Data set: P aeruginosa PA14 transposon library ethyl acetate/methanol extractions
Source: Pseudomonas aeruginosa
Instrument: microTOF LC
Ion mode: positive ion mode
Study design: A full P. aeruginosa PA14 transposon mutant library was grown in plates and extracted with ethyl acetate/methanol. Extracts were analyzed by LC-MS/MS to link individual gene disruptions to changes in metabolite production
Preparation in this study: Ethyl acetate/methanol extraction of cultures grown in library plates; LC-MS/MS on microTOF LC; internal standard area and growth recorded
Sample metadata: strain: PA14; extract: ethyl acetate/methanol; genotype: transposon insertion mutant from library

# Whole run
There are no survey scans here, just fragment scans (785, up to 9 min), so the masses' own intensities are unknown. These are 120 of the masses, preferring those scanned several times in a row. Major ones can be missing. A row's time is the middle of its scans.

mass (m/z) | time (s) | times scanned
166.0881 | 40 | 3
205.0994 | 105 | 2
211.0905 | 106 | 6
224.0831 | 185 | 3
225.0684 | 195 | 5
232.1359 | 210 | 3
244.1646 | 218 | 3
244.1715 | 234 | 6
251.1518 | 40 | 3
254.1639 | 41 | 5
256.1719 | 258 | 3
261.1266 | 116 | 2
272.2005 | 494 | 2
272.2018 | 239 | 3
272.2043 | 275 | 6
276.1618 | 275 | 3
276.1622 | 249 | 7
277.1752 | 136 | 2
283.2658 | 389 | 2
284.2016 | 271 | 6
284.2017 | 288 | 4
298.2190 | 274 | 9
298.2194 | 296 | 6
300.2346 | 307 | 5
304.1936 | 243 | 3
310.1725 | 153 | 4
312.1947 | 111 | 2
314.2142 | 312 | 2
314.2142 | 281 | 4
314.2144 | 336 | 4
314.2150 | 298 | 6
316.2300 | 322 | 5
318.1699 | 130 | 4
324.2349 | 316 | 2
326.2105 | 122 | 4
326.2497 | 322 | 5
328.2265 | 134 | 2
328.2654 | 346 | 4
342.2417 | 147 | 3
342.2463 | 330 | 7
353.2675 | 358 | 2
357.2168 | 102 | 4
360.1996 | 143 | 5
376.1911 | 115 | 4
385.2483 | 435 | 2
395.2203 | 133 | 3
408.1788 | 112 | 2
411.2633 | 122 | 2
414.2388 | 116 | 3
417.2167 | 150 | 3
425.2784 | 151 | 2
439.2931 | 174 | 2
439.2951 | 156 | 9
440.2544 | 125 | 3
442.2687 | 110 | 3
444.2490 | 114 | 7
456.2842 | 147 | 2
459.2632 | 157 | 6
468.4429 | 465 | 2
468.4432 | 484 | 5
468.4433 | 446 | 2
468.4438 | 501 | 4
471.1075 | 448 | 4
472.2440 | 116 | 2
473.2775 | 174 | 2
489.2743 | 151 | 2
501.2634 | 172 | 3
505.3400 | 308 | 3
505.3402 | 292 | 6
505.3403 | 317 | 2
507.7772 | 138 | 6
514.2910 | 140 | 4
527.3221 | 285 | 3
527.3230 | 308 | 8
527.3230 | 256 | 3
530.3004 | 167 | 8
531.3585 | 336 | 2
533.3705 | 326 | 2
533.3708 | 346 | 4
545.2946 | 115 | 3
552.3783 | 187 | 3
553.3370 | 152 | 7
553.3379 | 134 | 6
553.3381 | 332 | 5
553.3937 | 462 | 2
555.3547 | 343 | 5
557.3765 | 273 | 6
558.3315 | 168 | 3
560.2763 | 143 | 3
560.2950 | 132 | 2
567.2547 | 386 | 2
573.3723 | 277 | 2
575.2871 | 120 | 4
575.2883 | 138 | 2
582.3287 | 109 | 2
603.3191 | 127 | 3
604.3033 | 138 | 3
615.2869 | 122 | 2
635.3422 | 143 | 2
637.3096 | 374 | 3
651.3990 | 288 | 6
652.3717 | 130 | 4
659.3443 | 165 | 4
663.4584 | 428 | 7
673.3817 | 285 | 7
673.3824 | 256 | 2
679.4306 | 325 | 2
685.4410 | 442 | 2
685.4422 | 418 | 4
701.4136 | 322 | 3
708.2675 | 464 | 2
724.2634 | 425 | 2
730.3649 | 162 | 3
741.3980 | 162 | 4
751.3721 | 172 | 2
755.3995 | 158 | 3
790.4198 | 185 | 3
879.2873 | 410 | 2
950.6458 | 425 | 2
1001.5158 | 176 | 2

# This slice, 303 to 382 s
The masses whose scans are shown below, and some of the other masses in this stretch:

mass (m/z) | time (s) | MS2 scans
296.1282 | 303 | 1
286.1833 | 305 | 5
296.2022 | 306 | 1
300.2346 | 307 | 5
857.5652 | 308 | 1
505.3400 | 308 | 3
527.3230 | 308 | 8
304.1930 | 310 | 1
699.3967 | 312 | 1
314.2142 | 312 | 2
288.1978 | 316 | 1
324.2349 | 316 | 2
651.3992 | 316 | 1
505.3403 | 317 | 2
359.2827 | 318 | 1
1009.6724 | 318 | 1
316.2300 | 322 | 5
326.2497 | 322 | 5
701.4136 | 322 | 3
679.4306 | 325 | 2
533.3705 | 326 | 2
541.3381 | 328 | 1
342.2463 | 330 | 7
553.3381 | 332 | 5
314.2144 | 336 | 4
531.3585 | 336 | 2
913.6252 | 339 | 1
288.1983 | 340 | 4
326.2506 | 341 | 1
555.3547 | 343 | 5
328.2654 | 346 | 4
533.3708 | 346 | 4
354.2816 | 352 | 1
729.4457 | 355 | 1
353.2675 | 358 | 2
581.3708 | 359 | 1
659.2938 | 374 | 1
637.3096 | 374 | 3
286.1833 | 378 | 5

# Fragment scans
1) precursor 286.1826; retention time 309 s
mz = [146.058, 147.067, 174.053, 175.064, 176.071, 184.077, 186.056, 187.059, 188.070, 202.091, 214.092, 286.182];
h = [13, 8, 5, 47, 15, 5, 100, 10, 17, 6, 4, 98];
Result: Reads as calcium adduct ion (CaC15H29NNa+). Estimated probability 0.79.

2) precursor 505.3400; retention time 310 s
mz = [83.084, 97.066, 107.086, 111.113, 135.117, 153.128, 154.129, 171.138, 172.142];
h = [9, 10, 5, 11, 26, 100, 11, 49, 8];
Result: [M+H]+ of C26H48O9; probably Rha-C10-C10, CCCCCCCC(CC(=O)O)OC(=O)CC(CCCCCCC)OC1OC(C)C(O)C(O)C1O or a near isomer. Estimated probability 0.78. Likely class: Fatty Acyls.
Peak assignments:
83.084 C6H11+
97.066 C6H9O+
107.086 C8H11+
135.117 C10H15+
153.128 C10H17O+
171.138 C10H19O2+

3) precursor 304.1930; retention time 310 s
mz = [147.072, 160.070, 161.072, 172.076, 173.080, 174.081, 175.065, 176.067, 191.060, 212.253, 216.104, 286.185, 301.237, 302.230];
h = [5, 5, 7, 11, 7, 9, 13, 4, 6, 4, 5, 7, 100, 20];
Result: Ion formula probably C18H26NO3+. Some main peaks are unassigned, so the spectrum may be mixed.

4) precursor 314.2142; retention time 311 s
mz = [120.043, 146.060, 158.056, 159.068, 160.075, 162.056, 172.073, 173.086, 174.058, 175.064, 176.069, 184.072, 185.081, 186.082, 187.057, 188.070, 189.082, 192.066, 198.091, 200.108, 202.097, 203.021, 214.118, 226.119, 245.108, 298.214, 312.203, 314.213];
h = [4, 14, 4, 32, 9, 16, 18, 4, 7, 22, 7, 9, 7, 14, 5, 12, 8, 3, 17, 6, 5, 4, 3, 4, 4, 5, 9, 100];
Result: Ion C20H28NO2+, likely [M+H]+ of C20H27NO2; structure open. Estimated probability 0.71.
Peak assignments:
120.043 C7H6NO+
146.060 C9H8NO+
162.056 C9H8NO2+
188.070 C11H10NO2+
198.091 C13H12NO+
200.108 C13H14NO+
314.213 C20H28NO2+ (precursor)

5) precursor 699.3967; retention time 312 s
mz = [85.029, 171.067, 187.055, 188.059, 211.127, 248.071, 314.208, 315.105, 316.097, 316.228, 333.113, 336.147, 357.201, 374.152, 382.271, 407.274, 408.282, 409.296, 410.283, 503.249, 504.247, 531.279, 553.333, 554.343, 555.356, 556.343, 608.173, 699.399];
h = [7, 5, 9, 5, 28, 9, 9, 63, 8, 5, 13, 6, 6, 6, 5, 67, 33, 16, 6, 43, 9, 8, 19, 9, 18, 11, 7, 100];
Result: Ion C34H60NaO13+, likely [M+Na]+ of C34H60O13; structure open. Estimated probability 0.91. Likely class: Fatty Acyls.
Possible structures for C34H60O13 [M+Na]+ (probability):
CCCCCCCC=CC(CC(=O)O)OC(=O)CC(CCCCCCC)OC1OC(C)C(O)C(O)C1OC1OC(C)C(O)C(O)C1O (in silico): 0.12
not listed: 0.88
Peak assignments:
85.029 C4H5O2+
171.067 C8H11O4+
357.201 C20H30NaO4+
407.274 C22H40NaO5+
553.333 C28H50NaO9+
699.399 C34H60NaO13+ (precursor)

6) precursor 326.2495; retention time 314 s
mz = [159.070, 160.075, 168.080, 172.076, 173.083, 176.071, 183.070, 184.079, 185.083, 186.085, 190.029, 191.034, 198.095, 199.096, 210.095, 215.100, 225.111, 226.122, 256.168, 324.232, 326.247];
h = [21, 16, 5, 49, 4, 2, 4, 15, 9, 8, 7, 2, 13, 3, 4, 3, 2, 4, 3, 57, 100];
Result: Ion C22H32NO+, likely [M+H]+ of C22H31NO; structure open.

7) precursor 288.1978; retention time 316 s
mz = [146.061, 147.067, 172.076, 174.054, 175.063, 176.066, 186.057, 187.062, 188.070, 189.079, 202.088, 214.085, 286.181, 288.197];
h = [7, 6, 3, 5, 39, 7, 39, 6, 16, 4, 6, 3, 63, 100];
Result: Reads as calcium adduct ion (CaC17H30N+). Estimated probability 0.56.

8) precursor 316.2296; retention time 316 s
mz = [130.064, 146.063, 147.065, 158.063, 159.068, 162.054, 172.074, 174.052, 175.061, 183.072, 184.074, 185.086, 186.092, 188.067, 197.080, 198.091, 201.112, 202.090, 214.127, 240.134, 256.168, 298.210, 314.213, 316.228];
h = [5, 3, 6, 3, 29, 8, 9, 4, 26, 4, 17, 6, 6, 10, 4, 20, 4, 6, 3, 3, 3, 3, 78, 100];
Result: Ion C20H30NO2+, likely [M+H]+ of C20H29NO2; structure open.

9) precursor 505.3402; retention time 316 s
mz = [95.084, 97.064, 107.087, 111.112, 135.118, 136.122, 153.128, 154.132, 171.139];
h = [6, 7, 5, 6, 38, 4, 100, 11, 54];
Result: [M+H]+ of C26H48O9; probably Rha-C10-C10, CCCCCCCC(CC(=O)O)OC(=O)CC(CCCCCCC)OC1OC(C)C(O)C(O)C1O or a near isomer. Estimated probability 0.79.
Peak assignments:
97.064 C6H9O+
107.087 C8H11+
135.118 C10H15+
153.128 C10H17O+
171.139 C10H19O2+

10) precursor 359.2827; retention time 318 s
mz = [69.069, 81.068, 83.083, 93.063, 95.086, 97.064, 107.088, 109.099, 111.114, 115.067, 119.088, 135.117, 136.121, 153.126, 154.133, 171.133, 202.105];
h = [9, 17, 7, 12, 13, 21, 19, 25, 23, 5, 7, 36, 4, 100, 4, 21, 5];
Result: Ion formula probably C20H39O5+. A better scan would help confirm this. Estimated probability 0.81.
Peak assignments:
69.069 C5H9+
81.068 C6H9+
95.086 C7H11+
97.064 C6H9O+
109.099 C8H13+
135.117 C10H15+
153.126 C10H17O+

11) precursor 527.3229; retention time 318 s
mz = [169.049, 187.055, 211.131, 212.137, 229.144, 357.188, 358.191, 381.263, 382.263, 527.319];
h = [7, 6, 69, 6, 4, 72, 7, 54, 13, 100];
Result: Appears at about the same time as scan 2, and together they fit one molecule, C26H48O9, as [M+H]+ there and [M+Na]+ here. [M+Na]+ of C26H48O9; probably Rha-C10-C10, CCCCCCCC(CC(=O)O)OC(=O)CC(CCCCCCC)OC1OC(C)C(O)C(O)C1O or a near isomer. Estimated probability 0.80.
Peak assignments:
229.144 C12H21O4+
527.319 C26H48NaO9+ (precursor)

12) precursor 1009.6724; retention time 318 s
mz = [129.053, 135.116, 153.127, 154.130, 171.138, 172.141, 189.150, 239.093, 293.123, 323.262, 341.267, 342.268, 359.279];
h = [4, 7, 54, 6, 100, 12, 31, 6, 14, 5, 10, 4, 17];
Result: Appears at about the same time as scan 9, and together they fit one molecule, C26H48O9, as [M+H]+ there and [2M+H]+ here. Tentatively Rha-C10-C10, CCCCCCCC(CC(=O)O)OC(=O)CC(CCCCCCC)OC1OC(C)C(O)C(O)C1O or a related isomer (C26H48O9, [2M+H]+). Another ion of the same compound would help confirm this. Estimated probability 0.60.
Peak assignments:
129.053 C6H9O3+
135.116 C10H15+
153.127 C10H17O+
171.138 C10H19O2+
189.150 C10H21O3+
239.093 C12H15O5+
293.123 C12H21O8+
341.267 C20H37O4+
359.279 C20H39O5+

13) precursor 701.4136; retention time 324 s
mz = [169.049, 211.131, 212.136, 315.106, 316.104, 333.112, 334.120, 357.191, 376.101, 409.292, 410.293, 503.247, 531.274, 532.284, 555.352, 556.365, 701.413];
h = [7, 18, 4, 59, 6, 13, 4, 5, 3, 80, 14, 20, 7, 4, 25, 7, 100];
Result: Tentatively CCCCCCCCCC(CC(=O)O)OC(=O)CC(CCCCCCC)OC1OC(C)C(O)C(O)C1OC1OC(C)C(O)C(O)C1O or a related isomer (C34H62O13, [M+Na]+). Estimated probability 0.52. Likely class: Fatty Acyls.
Possible structures for C34H62O13 [M+Na]+ (probability):
CCCCCCCCCC(CC(=O)O)OC(=O)CC(CCCCCCC)OC1OC(C)C(O)C(O)C1OC1OC(C)C(O)C(O)C1O: 0.38
not listed: 0.62

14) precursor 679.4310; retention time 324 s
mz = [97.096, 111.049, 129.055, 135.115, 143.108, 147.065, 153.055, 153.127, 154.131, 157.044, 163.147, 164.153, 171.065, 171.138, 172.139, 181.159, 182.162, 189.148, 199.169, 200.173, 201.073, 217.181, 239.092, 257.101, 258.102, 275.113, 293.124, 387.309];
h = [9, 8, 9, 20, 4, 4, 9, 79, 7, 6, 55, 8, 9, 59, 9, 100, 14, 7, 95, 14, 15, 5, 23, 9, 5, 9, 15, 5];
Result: Appears at about the same time as scan 13, and the two masses fit one molecule, C34H62O13, as [M+Na]+ there and [M+H]+ here. Going by this scan only: Tentatively CCCCCCCCCC(CC(=O)OC(CCCCCCC)CC(=O)O)OC1OC(C)C(O)C(O)C1OC1OC(C)C(O)C(O)C1O or a related isomer (C34H62O13, [M+H]+). Estimated probability 0.52. Likely class: Fatty Acyls.
Possible structures for C34H62O13 [M+H]+ (probability):
CCCCCCCCCC(CC(=O)OC(CCCCCCC)CC(=O)O)OC1OC(C)C(O)C(O)C1OC1OC(C)C(O)C(O)C1O: 0.18
CCCCCCCCCC(CC(=O)O)OC(=O)CC(CCCCCCC)OC1OC(C)C(O)C(O)C1OC1OC(C)C(O)C(O)C1O: 0.14
not listed: 0.68
Peak assignments:
129.055 C6H9O3+
135.115 C10H15+
143.108 C8H15O2+
147.065 C6H11O4+
153.055 C8H9O3+
153.127 C10H17O+
163.147 C12H19+
171.065 C8H11O4+
171.138 C10H19O2+
181.159 C12H21O+
189.148 C10H21O3+
199.169 C12H23O2+
201.073 C9H13O5+
217.181 C12H25O3+
239.092 C12H15O5+
257.101 C12H17O6+
275.113 C12H19O7+
293.124 C12H21O8+
387.309 C22H43O5+

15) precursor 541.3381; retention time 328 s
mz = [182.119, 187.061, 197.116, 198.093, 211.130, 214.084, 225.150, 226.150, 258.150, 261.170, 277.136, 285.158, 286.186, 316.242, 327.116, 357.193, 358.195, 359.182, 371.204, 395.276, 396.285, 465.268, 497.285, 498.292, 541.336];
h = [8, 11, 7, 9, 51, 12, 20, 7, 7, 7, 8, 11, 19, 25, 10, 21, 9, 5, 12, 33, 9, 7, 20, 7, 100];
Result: Ion C27H50NaO9+, likely [M+Na]+ of C27H50O9; structure open. A better scan would help confirm this. Estimated probability 0.86.
Possible structures for C27H50O9 [M+Na]+ (probability):
CCCCCCCCC(CC(=O)OC(CCCCCCC)CC(=O)O)OC1OC(C)C(O)C(O)C1O: 0.05
CCCCCCCCC(CC(=O)O)OC(=O)CC(CCCCCCC)OC1OC(C)C(O)C(O)C1O (in silico): 0.05
not listed: 0.90
Peak assignments:
187.061 C8H11O5+
211.130 C10H20NaO3+
225.150 C13H21O3+
261.170 C13H25O5+
357.193 C18H29O7+
395.276 C21H40NaO5+
541.336 C27H50NaO9+ (precursor)

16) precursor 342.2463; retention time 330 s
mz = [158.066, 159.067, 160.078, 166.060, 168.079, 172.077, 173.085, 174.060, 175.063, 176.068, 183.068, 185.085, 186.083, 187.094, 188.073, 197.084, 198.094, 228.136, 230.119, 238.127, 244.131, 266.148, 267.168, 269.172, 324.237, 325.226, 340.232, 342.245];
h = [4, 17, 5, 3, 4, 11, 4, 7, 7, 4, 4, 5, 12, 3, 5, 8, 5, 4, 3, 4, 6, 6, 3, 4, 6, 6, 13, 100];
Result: Ion formula C22H32NO2+; adduct and structure open. A better scan would help confirm this.

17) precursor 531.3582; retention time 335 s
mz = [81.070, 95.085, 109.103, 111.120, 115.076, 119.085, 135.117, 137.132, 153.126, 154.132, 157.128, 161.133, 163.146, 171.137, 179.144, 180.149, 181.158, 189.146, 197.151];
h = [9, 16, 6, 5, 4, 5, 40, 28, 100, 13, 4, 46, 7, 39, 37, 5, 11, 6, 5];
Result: Ion C28H51O9+, likely [M+H]+ of C28H50O9; structure open. Estimated probability 0.93.
Peak assignments:
81.070 C6H9+
95.085 C7H11+
109.103 C8H13+
115.076 C6H11O2+
119.085 C9H11+
135.117 C10H15+
137.132 C10H17+
153.126 C10H17O+
161.133 C12H17+
163.146 C12H19+
171.137 C10H19O2+
179.144 C12H19O+
181.158 C12H21O+
197.151 C12H21O2+

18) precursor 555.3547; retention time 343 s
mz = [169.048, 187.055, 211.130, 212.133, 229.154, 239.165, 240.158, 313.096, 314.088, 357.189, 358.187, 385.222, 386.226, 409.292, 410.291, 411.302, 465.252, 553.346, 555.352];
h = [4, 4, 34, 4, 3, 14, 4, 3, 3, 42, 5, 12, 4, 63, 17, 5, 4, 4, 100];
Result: Tentatively CCCCCCCCCC(CC(=O)O)OC(=O)CC(CCCCCCC)OC1OC(C)C(O)C(O)C1O or a related isomer (C28H52O9, [M+Na]+). Estimated probability 0.52.
Possible structures for C28H52O9 [M+Na]+ (probability):
CCCCCCCCCC(CC(=O)O)OC(=O)CC(CCCCCCC)OC1OC(C)C(O)C(O)C1O: 0.40
CCCCCCCCCC(CC(=O)OC(CCCCCCC)CC(=O)O)OC1OC(C)C(O)C(O)C1O: 0.15
not listed: 0.45
Peak assignments:
211.130 C10H20NaO3+
229.154 C14H22NaO+
239.165 C14H23O3+
409.292 C22H42NaO5+

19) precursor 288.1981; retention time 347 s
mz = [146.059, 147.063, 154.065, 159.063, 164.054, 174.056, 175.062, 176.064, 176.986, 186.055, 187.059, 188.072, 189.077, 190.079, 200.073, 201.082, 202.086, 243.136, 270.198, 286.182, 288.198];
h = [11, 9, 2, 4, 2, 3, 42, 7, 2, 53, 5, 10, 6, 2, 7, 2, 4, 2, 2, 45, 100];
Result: Reads as calcium adduct ion (CaC17H30N+). Estimated probability 0.56.

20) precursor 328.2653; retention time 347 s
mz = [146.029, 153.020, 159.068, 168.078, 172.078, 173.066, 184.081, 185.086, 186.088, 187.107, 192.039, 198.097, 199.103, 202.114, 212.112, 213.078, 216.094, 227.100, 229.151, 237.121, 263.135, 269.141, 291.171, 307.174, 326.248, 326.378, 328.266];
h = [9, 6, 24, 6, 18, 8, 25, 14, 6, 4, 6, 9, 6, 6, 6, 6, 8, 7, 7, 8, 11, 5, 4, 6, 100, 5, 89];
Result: Ion formula probably C22H34NO+. A better scan would help confirm this.

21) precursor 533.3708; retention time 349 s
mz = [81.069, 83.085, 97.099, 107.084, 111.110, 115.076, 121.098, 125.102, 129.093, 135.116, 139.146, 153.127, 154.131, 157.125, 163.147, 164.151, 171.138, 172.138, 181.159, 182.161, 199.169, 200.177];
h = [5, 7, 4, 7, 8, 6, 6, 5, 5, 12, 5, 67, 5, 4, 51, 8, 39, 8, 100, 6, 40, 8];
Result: Comes out with scan 18, and the two masses fit one molecule, C28H52O9, as [M+Na]+ there and [M+H]+ here. Going by this scan only: Tentatively CCCCCCCCCC(CC(=O)OC(CCCCCCC)CC(=O)O)OC1OC(C)C(O)C(O)C1O or a related isomer (C28H52O9, [M+H]+). Estimated probability 0.52.
Possible structures for C28H52O9 [M+H]+ (probability):
CCCCCCCCCC(CC(=O)OC(CCCCCCC)CC(=O)O)OC1OC(C)C(O)C(O)C1O: 0.26
CCCCCCCCCC(CC(=O)O)OC(=O)CC(CCCCCCC)OC1OC(C)C(O)C(O)C1O: 0.18
not listed: 0.56
Peak assignments:
81.069 C6H9+
83.085 C6H11+
97.099 C7H13+
107.084 C8H11+
115.076 C6H11O2+
135.116 C10H15+
153.127 C10H17O+
163.147 C12H19+
171.138 C10H19O2+
181.159 C12H21O+
199.169 C12H23O2+

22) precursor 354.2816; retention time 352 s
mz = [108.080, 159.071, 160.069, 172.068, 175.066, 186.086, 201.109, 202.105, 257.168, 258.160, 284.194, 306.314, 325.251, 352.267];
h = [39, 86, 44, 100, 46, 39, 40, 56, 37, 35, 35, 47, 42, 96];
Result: Ion formula probably C24H36NO+. A better scan would help confirm this.

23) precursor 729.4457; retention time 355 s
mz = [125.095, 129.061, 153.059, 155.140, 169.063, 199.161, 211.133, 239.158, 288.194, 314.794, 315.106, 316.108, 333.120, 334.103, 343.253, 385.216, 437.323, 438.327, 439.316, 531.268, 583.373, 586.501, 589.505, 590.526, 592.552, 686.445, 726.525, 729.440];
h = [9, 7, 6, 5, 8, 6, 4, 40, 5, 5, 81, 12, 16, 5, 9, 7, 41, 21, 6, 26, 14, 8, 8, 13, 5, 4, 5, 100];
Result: Ion C36H66NaO13+, likely [M+Na]+ of C36H66O13; structure open. A better scan would help confirm this. Estimated probability 0.87.
Possible structures for C36H66O13 [M+Na]+ (probability):
CCCCCCCCCCCC(CC(=O)OC(CCCCCCC)CC(=O)O)OC1OC(C)C(O)C(O)C1OC1OC(C)C(O)C(O)C1O (in silico): 0.16
not listed: 0.84
Peak assignments:
333.120 C14H21O9+
583.373 C28H55O12+
729.440 C36H66NaO13+ (precursor)

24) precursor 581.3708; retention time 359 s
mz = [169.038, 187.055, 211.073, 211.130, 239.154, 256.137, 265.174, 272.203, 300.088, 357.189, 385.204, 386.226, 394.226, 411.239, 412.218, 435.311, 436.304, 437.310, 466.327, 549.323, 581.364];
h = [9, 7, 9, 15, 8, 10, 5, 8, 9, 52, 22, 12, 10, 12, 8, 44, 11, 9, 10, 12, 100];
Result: Ion C30H54NaO9+, likely [M+Na]+ of C30H54O9; structure open. A better scan would help confirm this. Estimated probability 0.80.
Possible structures for C30H54O9 [M+Na]+ (probability):
CCCCCCCC=CC(CC(=O)O)OC(=O)CC(CCCCCCCCC)OC1OC(C)C(O)C(O)C1O (in silico): 0.09
CCCCCCC=CCCCC(CC(=O)OC(CCCCCCC)CC(=O)O)OC1OC(C)C(O)C(O)C1O: 0.04
not listed: 0.87
Peak assignments:
211.130 C10H20NaO3+
581.364 C30H54NaO9+ (precursor)

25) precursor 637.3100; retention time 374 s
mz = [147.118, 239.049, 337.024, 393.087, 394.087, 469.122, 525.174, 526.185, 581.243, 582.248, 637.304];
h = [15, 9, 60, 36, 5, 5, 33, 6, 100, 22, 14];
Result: Ion formula probably C33H51O8P2+. Estimated probability 0.58.
Possible structures for C33H50O8P2 [M+H]+ (probability):
CC(C)(C)c1ccc(OP2(=O)OCC3(CO2)COP(=O)(Oc2ccc(C(C)(C)C)cc2C(C)(C)C)OC3)c(C(C)(C)C)c1: 0.47
not listed: 0.53
Peak assignments:
147.118 C11H15+
393.087 C15H23O8P2+
469.122 C21H27O8P2+
525.174 C25H35O8P2+
581.243 C29H43O8P2+ (C4H8 lost)
637.304 C33H51O8P2+ (precursor)

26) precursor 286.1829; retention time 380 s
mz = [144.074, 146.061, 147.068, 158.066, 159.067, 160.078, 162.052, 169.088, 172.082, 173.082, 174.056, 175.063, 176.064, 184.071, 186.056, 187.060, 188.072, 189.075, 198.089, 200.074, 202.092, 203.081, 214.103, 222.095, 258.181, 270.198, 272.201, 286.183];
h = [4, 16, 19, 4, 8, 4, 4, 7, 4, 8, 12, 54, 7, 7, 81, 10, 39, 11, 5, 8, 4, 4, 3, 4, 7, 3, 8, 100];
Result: Reads as calcium adduct ion (CaC17H28N+). Estimated probability 0.68.

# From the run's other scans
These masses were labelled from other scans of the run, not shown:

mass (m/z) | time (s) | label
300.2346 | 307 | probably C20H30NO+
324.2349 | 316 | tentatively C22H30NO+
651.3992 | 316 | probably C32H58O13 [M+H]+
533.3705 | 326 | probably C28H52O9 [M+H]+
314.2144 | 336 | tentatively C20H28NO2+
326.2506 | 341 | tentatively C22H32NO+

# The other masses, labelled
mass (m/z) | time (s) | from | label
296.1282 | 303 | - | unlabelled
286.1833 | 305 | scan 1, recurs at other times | probably a calcium adduct ion (perhaps background, or a peak's tail)
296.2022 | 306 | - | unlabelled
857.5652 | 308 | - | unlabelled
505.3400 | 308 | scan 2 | likely Rha-C10-C10 or an isomer, C26H48O9 [M+H]+
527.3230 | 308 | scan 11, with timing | probably [M+Na]+ of the molecule that gives 505.3400 (likely Rha-C10-C10 or an isomer)
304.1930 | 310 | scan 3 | tentatively C18H26NO3+ (the spectrum may be mixed)
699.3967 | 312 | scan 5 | probably C34H60O13 [M+Na]+
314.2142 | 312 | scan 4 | probably C20H27NO2 [M+H]+
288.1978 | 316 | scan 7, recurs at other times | probably a calcium adduct ion (perhaps background, or a peak's tail)
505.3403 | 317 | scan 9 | likely Rha-C10-C10 or an isomer, C26H48O9 [M+H]+
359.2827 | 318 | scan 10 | tentatively C20H39O5+
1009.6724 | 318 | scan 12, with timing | probably [2M+H]+ of the molecule that gives 505.3403 (likely Rha-C10-C10 or an isomer)
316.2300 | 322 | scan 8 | probably C20H29NO2 [M+H]+
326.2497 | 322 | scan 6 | probably C22H31NO [M+H]+
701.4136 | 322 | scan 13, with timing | tentatively CCCCCCCCCC(CC(=O)O)OC(=O)CC(CCCCCCC)OC1OC(C)C(O)C(O)C1OC1OC(C)C(O)C(O)C1O or an isomer, C34H62O13 [M+Na]+, though it may just be [M+Na]+ of the molecule that gives 679.4306 (C34H62O13)
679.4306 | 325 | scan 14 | tentatively CCCCCCCCCC(CC(=O)OC(CCCCCCC)CC(=O)O)OC1OC(C)C(O)C(O)C1OC1OC(C)C(O)C(O)C1O or an isomer, C34H62O13 [M+H]+
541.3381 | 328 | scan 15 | probably C27H50O9 [M+Na]+
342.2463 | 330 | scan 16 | probably C22H32NO2+
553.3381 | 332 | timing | probably [M+Na]+ of the molecule that gives 531.3585 (C28H50O9)
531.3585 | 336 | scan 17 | probably C28H50O9 [M+H]+
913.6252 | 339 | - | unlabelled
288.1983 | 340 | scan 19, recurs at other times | probably a calcium adduct ion (perhaps background, or a peak's tail)
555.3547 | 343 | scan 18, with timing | tentatively CCCCCCCCCC(CC(=O)O)OC(=O)CC(CCCCCCC)OC1OC(C)C(O)C(O)C1O or an isomer, C28H52O9 [M+Na]+, though it may just be [M+Na]+ of the molecule that gives 533.3708 (C28H52O9)
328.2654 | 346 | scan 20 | tentatively C22H34NO+
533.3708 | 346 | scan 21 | tentatively CCCCCCCCCC(CC(=O)OC(CCCCCCC)CC(=O)O)OC1OC(C)C(O)C(O)C1O or an isomer, C28H52O9 [M+H]+
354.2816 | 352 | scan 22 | tentatively C24H36NO+
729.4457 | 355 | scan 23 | probably C36H66O13 [M+Na]+
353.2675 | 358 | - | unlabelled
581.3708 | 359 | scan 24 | probably C30H54O9 [M+Na]+
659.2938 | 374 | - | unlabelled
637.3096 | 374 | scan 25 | tentatively C33H51O8P2+
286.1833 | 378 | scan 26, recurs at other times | probably a calcium adduct ion (perhaps background, or a peak's tail)

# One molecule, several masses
- At 308 s, 2 masses probably come from one molecule, likely Rha-C10-C10 or an isomer (C26H48O9): 505.3400 [M+H]+ and 527.3230 [M+Na]+.
- At 317 s, 2 masses probably come from one molecule, likely Rha-C10-C10 or an isomer (C26H48O9): 505.3403 [M+H]+ and 1009.6724 [2M+H]+.
- At 336 s, 2 masses probably come from one molecule, C28H50O9: 531.3585 [M+H]+ and 553.3381 [M+Na]+.